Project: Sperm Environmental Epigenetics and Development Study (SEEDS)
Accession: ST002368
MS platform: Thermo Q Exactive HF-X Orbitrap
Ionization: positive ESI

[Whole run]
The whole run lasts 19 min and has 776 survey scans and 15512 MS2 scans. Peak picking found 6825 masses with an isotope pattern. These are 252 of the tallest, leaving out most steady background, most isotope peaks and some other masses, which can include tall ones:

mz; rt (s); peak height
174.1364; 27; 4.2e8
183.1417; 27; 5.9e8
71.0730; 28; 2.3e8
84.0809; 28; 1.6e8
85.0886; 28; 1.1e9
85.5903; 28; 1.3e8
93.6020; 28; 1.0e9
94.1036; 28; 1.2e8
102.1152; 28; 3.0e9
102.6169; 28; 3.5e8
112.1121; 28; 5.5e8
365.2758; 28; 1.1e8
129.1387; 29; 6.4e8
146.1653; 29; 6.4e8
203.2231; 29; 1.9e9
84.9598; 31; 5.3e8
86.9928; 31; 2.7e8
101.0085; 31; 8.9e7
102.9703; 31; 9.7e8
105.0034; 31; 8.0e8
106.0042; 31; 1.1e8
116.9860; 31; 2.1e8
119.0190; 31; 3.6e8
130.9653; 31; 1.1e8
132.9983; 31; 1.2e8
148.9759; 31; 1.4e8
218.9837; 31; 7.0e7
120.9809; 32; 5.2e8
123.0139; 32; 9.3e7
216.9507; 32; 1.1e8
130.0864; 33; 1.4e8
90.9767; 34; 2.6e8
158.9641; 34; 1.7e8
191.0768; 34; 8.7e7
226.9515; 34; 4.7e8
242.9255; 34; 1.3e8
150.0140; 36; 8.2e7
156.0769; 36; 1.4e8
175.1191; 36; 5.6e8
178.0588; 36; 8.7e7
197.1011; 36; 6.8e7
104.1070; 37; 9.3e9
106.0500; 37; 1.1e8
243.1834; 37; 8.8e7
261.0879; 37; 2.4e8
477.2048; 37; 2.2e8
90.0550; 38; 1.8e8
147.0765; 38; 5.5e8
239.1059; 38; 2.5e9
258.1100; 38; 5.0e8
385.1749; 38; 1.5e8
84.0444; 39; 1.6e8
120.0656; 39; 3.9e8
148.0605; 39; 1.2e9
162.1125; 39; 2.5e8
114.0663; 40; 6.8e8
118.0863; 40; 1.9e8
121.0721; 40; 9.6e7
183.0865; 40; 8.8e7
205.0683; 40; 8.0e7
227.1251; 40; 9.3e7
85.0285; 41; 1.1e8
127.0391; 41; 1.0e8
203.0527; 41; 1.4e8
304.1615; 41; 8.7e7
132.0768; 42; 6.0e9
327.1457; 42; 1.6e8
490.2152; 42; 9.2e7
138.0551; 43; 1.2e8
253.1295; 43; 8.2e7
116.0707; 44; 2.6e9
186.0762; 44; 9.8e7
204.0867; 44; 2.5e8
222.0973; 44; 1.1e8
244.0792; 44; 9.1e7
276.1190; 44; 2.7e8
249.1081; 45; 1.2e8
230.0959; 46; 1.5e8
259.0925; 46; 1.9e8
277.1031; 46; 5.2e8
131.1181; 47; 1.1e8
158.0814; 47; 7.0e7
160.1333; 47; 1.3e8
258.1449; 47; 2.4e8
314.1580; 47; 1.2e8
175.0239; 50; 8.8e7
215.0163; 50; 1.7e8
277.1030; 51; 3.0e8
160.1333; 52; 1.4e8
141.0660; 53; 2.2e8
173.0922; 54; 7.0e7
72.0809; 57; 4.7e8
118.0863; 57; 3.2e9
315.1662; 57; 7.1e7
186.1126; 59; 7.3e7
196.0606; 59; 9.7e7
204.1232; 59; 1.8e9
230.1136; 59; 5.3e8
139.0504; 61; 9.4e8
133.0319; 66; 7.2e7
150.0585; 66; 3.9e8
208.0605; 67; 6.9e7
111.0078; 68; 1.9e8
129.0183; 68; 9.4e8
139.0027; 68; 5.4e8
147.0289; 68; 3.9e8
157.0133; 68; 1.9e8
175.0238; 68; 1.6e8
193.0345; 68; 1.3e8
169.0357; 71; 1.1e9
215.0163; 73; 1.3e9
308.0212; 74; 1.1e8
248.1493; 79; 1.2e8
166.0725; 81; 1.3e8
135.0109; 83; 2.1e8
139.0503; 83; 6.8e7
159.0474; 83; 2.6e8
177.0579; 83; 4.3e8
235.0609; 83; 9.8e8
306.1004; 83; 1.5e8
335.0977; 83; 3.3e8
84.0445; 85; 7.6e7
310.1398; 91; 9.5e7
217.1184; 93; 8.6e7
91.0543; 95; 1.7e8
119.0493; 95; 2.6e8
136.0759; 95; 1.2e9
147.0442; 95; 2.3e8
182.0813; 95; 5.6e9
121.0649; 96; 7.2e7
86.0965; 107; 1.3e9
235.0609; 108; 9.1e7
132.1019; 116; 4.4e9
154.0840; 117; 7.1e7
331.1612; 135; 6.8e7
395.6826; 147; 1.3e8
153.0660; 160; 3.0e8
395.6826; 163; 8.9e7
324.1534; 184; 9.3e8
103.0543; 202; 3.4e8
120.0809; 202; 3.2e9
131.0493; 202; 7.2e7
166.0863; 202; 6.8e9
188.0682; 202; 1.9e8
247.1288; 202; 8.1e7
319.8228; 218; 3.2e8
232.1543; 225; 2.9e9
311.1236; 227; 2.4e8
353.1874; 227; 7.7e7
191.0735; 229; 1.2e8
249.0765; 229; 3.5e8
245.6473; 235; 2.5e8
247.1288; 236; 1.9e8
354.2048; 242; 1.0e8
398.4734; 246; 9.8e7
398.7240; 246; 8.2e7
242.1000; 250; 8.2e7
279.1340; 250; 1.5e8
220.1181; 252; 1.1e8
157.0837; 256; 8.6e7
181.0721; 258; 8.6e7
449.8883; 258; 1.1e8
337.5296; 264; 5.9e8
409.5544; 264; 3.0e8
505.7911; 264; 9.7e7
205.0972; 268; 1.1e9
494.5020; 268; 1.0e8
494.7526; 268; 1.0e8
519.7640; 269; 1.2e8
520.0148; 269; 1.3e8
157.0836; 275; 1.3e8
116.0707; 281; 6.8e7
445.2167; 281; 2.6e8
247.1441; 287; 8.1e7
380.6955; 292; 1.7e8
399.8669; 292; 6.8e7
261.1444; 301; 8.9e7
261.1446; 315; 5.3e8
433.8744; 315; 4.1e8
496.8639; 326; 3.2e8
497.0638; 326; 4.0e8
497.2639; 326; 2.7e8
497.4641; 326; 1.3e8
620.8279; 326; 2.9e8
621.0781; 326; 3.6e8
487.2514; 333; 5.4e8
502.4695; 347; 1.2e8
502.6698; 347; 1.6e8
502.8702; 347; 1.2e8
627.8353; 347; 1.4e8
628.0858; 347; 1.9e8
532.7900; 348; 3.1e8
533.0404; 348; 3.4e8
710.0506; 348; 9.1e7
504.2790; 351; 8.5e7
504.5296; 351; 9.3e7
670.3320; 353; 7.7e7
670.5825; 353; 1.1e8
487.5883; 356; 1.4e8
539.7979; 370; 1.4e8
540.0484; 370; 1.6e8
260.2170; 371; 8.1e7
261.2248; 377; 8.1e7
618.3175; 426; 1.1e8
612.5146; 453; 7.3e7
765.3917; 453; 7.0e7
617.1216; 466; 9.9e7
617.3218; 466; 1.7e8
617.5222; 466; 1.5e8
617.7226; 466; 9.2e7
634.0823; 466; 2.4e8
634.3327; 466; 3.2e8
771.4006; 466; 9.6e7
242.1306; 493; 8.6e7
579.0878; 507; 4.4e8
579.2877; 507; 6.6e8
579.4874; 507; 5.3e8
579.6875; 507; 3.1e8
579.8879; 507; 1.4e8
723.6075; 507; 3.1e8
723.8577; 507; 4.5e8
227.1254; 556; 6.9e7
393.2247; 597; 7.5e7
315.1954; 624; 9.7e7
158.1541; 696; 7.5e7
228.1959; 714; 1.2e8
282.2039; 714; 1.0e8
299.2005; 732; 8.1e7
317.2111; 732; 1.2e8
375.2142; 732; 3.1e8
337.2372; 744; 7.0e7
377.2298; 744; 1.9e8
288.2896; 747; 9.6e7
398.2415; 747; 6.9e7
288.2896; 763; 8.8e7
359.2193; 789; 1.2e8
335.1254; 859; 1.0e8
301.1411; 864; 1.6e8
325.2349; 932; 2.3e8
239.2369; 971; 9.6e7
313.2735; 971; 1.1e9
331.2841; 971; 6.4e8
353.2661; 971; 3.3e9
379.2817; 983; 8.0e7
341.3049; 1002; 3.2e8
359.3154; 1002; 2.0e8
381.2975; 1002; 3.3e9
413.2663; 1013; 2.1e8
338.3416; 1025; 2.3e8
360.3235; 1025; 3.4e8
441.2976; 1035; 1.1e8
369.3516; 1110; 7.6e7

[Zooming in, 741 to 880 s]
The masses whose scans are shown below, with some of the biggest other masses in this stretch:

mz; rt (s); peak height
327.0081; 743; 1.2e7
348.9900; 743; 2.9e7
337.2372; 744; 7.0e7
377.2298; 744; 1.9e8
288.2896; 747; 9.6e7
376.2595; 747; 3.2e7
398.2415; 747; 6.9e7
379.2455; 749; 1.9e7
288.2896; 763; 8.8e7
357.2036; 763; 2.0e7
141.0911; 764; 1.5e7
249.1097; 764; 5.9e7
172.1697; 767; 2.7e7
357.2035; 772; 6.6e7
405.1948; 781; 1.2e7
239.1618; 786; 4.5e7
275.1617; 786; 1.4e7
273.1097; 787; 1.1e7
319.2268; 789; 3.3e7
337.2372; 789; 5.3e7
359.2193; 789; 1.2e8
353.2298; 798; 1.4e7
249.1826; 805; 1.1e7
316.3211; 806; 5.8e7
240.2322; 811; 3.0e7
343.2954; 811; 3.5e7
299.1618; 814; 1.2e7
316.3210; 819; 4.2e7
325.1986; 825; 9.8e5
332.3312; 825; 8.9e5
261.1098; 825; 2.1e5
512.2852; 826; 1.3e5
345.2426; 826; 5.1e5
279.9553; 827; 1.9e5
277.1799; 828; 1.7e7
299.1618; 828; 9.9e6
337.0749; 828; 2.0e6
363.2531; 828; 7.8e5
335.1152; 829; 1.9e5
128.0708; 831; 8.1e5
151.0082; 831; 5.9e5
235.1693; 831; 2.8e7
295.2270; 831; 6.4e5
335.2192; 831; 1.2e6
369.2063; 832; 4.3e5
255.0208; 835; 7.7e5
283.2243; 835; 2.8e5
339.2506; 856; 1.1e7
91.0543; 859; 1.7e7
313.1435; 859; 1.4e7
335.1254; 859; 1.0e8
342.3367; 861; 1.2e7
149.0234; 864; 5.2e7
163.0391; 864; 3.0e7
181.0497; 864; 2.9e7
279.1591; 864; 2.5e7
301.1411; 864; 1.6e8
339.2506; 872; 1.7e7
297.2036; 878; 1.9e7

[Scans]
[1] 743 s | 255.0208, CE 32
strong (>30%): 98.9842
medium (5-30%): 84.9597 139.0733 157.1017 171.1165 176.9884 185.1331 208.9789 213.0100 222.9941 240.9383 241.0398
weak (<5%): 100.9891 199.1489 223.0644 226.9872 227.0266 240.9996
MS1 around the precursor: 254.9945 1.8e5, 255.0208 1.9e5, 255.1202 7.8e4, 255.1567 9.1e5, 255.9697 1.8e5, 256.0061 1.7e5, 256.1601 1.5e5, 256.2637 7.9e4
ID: No annotation. The spectrum may be mixed.

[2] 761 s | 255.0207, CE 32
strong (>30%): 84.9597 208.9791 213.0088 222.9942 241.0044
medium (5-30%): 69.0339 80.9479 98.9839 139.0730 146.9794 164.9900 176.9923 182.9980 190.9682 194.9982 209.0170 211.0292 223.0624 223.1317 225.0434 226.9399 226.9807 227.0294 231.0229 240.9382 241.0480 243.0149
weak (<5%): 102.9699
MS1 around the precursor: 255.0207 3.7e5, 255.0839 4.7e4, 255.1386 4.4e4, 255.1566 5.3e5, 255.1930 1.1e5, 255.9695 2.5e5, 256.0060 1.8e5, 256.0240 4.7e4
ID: Reads as calcium adduct ion (CaC6H15O6S+). The spectrum may be mixed.

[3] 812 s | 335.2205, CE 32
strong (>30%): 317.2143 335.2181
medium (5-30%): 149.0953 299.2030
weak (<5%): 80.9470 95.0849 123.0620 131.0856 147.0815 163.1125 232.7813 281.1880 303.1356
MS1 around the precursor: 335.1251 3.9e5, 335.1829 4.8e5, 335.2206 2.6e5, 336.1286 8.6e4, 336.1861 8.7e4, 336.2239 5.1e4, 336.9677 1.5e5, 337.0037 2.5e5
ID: By mass alone: 131.0856 C10H11+. The spectrum may be mixed.

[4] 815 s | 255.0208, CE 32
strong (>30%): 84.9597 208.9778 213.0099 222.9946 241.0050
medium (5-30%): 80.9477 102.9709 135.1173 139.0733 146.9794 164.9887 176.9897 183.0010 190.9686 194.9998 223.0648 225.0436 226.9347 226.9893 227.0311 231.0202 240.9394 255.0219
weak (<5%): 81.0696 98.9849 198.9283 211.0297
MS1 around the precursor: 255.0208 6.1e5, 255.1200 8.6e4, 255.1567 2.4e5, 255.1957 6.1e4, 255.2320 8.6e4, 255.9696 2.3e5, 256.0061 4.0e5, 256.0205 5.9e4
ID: Reads as calcium adduct ion (CaC6H15O6S+).

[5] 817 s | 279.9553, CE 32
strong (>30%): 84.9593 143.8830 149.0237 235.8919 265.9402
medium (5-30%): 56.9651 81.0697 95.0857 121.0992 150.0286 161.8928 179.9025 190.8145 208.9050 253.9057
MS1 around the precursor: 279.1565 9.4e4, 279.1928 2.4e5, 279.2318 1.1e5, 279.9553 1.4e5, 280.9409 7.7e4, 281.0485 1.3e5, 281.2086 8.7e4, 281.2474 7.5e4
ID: Likely inorganic or metal-containing ion. The spectrum may be mixed.

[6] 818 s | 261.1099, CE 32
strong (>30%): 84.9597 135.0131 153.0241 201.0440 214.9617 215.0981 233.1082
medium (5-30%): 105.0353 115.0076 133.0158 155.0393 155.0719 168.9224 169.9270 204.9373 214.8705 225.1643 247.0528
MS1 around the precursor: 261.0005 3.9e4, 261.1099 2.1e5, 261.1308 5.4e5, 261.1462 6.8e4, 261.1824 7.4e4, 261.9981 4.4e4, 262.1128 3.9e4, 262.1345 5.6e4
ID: Composition C13H18NaO4+; not identified further. Another ion of the same compound would help confirm this. The spectrum may be mixed.

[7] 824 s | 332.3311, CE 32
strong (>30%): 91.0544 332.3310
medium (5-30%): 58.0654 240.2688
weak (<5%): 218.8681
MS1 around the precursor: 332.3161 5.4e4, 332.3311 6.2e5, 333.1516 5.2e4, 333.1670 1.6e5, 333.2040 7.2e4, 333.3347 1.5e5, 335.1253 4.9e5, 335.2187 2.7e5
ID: Composition C23H42N+; not identified further. Class: Benzene and substituted derivatives.
Annotated peaks:
- 58.0654 = C3H8N+
- 91.0544 = C7H7+
- 240.2688 = C16H34N+ (C7H8 lost)
- 332.3310 = C23H42N+ precursor

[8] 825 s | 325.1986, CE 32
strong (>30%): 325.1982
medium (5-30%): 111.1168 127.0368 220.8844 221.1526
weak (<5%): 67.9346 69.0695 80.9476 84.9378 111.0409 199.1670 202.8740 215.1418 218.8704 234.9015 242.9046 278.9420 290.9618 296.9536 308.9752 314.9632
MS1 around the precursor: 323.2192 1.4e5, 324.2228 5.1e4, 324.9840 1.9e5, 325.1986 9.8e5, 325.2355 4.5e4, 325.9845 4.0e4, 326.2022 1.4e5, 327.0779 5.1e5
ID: C16H30NaO5+; most likely C16H30O5 as [M+Na]+. No structure assigned. Class: Carboxylic acids and derivatives.
Possible structures for C16H30O5 [M+Na]+ (probability):
- CC(C)C(=O)OCC(C)(C)C(OC(=O)C(C)(C)O)C(C)C (in silico) (0.07)
- CC(C)C(=O)OC(C(C)C)C(C)(C)COC(=O)C(C)(C)O (in silico) (0.03)
- something else (0.90)
Annotated peaks:
- 69.0695 = C5H9+
- 111.0409 = C4H8NaO2+
- 111.1168 = C8H15+
- 127.0368 = C4H8NaO3+
- 325.1982 = C16H30NaO5+ precursor

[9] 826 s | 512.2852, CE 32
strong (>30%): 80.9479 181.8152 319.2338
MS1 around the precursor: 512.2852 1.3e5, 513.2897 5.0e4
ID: Tentative composition C26H42NO9+. Another ion of the same compound would help confirm this. Some main peaks are unassigned, so the spectrum may be mixed.

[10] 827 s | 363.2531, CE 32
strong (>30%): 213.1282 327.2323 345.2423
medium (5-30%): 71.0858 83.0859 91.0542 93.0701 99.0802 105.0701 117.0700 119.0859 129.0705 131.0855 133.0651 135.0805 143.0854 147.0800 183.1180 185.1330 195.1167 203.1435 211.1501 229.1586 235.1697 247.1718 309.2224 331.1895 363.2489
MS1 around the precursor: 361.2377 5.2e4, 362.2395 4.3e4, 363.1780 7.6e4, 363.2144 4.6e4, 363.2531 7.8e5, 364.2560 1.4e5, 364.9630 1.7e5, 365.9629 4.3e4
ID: Composition C22H35O4+; not identified further.
Annotated peaks:
- 71.0858 = C5H11+
- 83.0859 = C6H11+
- 91.0542 = C7H7+
- 93.0701 = C7H9+
- 99.0802 = C6H11O+
- 105.0701 = C8H9+
- 117.0700 = C9H9+
- 119.0859 = C9H11+
- 129.0705 = C10H9+
- 131.0855 = C10H11+
- 133.0651 = C9H9O+
- 135.0805 = C9H11O+
- 143.0854 = C11H11+
- 147.0800 = C10H11O+
- 183.1180 = C14H15+
- 185.1330 = C14H17+
- 195.1167 = C15H15+
- 203.1435 = C14H19O+
- 229.1586 = C16H21O+
- 235.1697 = C15H23O2+
- 309.2224 = C22H29O+ (3 H2O lost)
- 327.2323 = C22H31O2+ (2 H2O lost)
- 345.2423 = C22H33O3+ (H2O lost)

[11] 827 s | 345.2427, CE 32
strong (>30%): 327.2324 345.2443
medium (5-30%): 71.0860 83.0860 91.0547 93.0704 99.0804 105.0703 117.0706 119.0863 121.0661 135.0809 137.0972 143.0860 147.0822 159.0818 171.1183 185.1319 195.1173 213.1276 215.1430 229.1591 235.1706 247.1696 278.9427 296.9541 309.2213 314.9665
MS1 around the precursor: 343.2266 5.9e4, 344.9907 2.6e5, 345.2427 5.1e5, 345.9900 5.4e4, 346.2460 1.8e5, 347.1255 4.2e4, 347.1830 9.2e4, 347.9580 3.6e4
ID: Composition C22H33O3+; not identified further.
Annotated peaks:
- 71.0860 = C5H11+
- 83.0860 = C6H11+
- 91.0547 = C7H7+
- 93.0704 = C7H9+
- 99.0804 = C6H11O+
- 105.0703 = C8H9+
- 117.0706 = C9H9+
- 119.0863 = C9H11+
- 135.0809 = C9H11O+
- 137.0972 = C9H13O+
- 143.0860 = C11H11+
- 185.1319 = C14H17+
- 213.1276 = C15H17O+
- 215.1430 = C15H19O+
- 229.1591 = C16H21O+
- 247.1696 = C16H23O2+ (C6H10O lost)
- 309.2213 = C22H29O+ (2 H2O lost)
- 327.2324 = C22H31O2+ (H2O lost)
- 345.2443 = C22H33O3+ precursor

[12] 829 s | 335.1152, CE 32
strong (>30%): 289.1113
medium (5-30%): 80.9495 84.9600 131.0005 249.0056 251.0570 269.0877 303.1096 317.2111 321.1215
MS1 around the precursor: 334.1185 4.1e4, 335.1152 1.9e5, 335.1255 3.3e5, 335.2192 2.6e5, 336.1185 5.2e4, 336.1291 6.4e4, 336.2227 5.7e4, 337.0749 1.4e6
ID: Formula candidates: C17H20ClN2O3+, score 0.62. Top candidate: [M+H]+ of C17H19ClN2O3. Under C17H20ClN2O3+: fragments: 289.1113 C16H18ClN2O+, 249.0056 C11H6ClN2O3+, 131.0005 C4H4ClN2O+. The spectrum may be mixed.

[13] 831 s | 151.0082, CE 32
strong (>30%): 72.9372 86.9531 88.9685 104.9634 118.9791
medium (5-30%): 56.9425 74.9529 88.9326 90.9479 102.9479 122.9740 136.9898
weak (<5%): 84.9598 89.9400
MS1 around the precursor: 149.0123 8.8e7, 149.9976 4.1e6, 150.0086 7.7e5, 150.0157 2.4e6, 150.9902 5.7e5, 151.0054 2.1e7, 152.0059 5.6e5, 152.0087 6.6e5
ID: Likely inorganic or metal-containing ion.

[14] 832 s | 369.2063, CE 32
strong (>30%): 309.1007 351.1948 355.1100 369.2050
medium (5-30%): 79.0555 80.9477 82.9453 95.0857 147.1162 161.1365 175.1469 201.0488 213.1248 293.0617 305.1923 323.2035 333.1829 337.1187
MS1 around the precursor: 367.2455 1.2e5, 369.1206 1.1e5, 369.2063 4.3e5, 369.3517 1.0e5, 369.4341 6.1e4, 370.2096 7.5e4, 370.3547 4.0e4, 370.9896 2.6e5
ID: Composition C23H29O4+; not identified further. This scan alone may not settle the call.

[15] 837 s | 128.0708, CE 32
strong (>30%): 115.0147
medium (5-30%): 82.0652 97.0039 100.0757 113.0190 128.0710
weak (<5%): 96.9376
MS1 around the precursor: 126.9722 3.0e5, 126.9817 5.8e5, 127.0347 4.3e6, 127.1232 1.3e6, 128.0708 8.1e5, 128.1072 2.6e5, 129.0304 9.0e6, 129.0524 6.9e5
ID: Composition C6H10NO2+; not identified further. This scan alone may not settle the call. Some main peaks are unassigned, so the spectrum may be mixed. The spectrum may be mixed.

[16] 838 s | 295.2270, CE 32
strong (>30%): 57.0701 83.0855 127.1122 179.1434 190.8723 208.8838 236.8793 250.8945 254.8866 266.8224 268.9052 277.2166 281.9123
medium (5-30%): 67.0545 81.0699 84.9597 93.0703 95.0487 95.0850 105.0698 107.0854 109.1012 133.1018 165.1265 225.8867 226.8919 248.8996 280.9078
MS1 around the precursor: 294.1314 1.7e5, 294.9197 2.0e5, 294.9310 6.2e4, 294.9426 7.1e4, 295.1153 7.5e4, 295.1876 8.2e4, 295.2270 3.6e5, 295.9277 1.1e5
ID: Precursor loses H2O to 277.2166. By mass alone: 133.1018 C10H13+, 127.1122 C8H15O+, 109.1012 C8H13+, 107.0854 C8H11+, 105.0698 C8H9+, 93.0703 C7H9+, 83.0855 C6H11+, 81.0699 C6H9+, 67.0545 C5H7+, 57.0701 C4H9+. The spectrum may be mixed.

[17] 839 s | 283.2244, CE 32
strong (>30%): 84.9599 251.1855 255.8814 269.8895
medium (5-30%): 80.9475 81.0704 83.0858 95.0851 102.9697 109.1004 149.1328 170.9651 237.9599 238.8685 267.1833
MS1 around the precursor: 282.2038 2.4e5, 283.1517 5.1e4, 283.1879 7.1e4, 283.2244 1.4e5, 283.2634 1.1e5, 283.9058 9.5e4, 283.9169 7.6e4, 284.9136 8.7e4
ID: By mass alone: 95.0851 C7H11+, 83.0858 C6H11+, 81.0704 C6H9+. The spectrum may be mixed.

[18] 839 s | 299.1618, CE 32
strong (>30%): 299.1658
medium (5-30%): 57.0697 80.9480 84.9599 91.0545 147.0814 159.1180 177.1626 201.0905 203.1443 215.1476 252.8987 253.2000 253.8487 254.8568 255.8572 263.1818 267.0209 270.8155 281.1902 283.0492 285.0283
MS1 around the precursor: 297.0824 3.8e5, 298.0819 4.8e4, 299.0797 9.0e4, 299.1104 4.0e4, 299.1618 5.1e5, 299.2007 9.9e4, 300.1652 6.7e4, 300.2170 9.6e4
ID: By mass alone: 91.0545 C7H7+, 57.0697 C4H9+. Often a marker: 91.0545 (benzyl or tropylium); isomers are possible.

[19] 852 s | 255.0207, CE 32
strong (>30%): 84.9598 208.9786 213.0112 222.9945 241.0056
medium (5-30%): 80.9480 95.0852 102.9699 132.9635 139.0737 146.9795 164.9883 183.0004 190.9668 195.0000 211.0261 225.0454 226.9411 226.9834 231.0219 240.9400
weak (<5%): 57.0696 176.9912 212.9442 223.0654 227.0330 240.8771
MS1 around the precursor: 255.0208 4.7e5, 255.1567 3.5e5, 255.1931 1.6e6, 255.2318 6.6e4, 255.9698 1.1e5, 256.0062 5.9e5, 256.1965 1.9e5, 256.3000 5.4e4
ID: Reads as calcium adduct ion (CaC6H15O6S+). The spectrum may be mixed.

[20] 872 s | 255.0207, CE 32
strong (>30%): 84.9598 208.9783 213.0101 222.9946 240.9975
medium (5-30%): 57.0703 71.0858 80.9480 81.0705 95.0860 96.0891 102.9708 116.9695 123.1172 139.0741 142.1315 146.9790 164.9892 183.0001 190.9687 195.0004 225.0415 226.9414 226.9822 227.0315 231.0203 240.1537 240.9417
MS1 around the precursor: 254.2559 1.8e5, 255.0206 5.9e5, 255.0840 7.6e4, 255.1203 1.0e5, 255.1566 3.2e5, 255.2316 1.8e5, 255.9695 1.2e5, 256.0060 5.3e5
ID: Reads as calcium adduct ion (CaC6H15O6S+). The spectrum may be mixed.

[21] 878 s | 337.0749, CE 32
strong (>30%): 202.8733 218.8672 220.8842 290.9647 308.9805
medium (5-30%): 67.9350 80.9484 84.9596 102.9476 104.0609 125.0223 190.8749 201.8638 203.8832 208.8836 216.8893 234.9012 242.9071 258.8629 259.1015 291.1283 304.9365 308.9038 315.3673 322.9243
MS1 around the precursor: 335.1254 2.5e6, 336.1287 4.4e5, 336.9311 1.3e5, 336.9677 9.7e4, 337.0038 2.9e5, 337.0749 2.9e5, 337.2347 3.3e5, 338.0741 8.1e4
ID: Reads as iron adduct ion (Fe2C9H27N3O3+). The spectrum may be mixed.

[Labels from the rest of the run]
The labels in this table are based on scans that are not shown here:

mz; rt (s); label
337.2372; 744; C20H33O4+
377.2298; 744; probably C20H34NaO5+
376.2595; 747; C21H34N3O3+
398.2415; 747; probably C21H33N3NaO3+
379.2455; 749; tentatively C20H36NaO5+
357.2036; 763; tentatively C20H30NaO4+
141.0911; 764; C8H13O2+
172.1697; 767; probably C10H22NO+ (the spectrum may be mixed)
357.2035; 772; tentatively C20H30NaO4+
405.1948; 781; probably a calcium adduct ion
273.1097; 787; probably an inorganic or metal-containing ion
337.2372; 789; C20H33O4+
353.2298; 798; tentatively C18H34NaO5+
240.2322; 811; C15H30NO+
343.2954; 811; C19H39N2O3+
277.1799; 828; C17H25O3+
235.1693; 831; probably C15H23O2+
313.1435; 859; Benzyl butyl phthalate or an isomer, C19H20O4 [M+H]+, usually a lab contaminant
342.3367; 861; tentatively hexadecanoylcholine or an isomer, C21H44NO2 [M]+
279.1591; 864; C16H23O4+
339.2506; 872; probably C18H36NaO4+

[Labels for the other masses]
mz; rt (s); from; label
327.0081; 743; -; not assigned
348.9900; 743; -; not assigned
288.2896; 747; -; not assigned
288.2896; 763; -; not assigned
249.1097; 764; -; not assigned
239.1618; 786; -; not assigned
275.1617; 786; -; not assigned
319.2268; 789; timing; probably [M+H-H2O]+ of the molecule that gives 337.2372 (C20H32O4)
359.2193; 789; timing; probably [M+Na]+ of the molecule that gives 337.2372 (C20H32O4)
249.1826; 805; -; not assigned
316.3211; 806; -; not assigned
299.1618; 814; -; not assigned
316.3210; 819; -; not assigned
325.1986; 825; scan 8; probably C16H30O5 [M+Na]+
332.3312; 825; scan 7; C23H42N+
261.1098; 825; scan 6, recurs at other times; probably C13H18NaO4+ (the spectrum may be mixed) (perhaps background, or a peak's tail)
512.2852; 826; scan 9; tentatively C26H42NO9+ (the spectrum may be mixed)
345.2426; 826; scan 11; C22H33O3+
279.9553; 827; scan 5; probably an inorganic or metal-containing ion
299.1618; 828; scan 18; not assigned
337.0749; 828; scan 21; probably an iron adduct ion
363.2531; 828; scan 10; C22H35O4+
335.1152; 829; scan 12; not assigned
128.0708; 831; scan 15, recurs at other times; probably C6H10NO2+ (the spectrum may be mixed) (perhaps background, or a peak's tail)
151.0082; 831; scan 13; probably an inorganic or metal-containing ion
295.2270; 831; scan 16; not assigned
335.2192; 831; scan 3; not assigned
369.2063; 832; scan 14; probably C23H29O4+
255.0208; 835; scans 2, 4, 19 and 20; probably a calcium adduct ion
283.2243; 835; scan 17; not assigned
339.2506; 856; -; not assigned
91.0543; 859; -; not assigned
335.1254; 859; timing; probably [M+Na]+ of the molecule that gives 313.1435 (Benzyl butyl phthalate or an isomer), usually a lab contaminant
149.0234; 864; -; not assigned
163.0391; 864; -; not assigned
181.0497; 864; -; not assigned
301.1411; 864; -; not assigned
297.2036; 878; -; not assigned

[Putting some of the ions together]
- At 789 s, 3 masses probably come from one molecule, C20H32O4: 337.2372 [M+H]+, 359.2193 [M+Na]+ and 319.2268 [M+H-H2O]+.
- At 859 s, 2 masses probably come from one molecule, Benzyl butyl phthalate or an isomer (C19H20O4), usually a lab contaminant: 313.1435 [M+H]+ and 335.1254 [M+Na]+.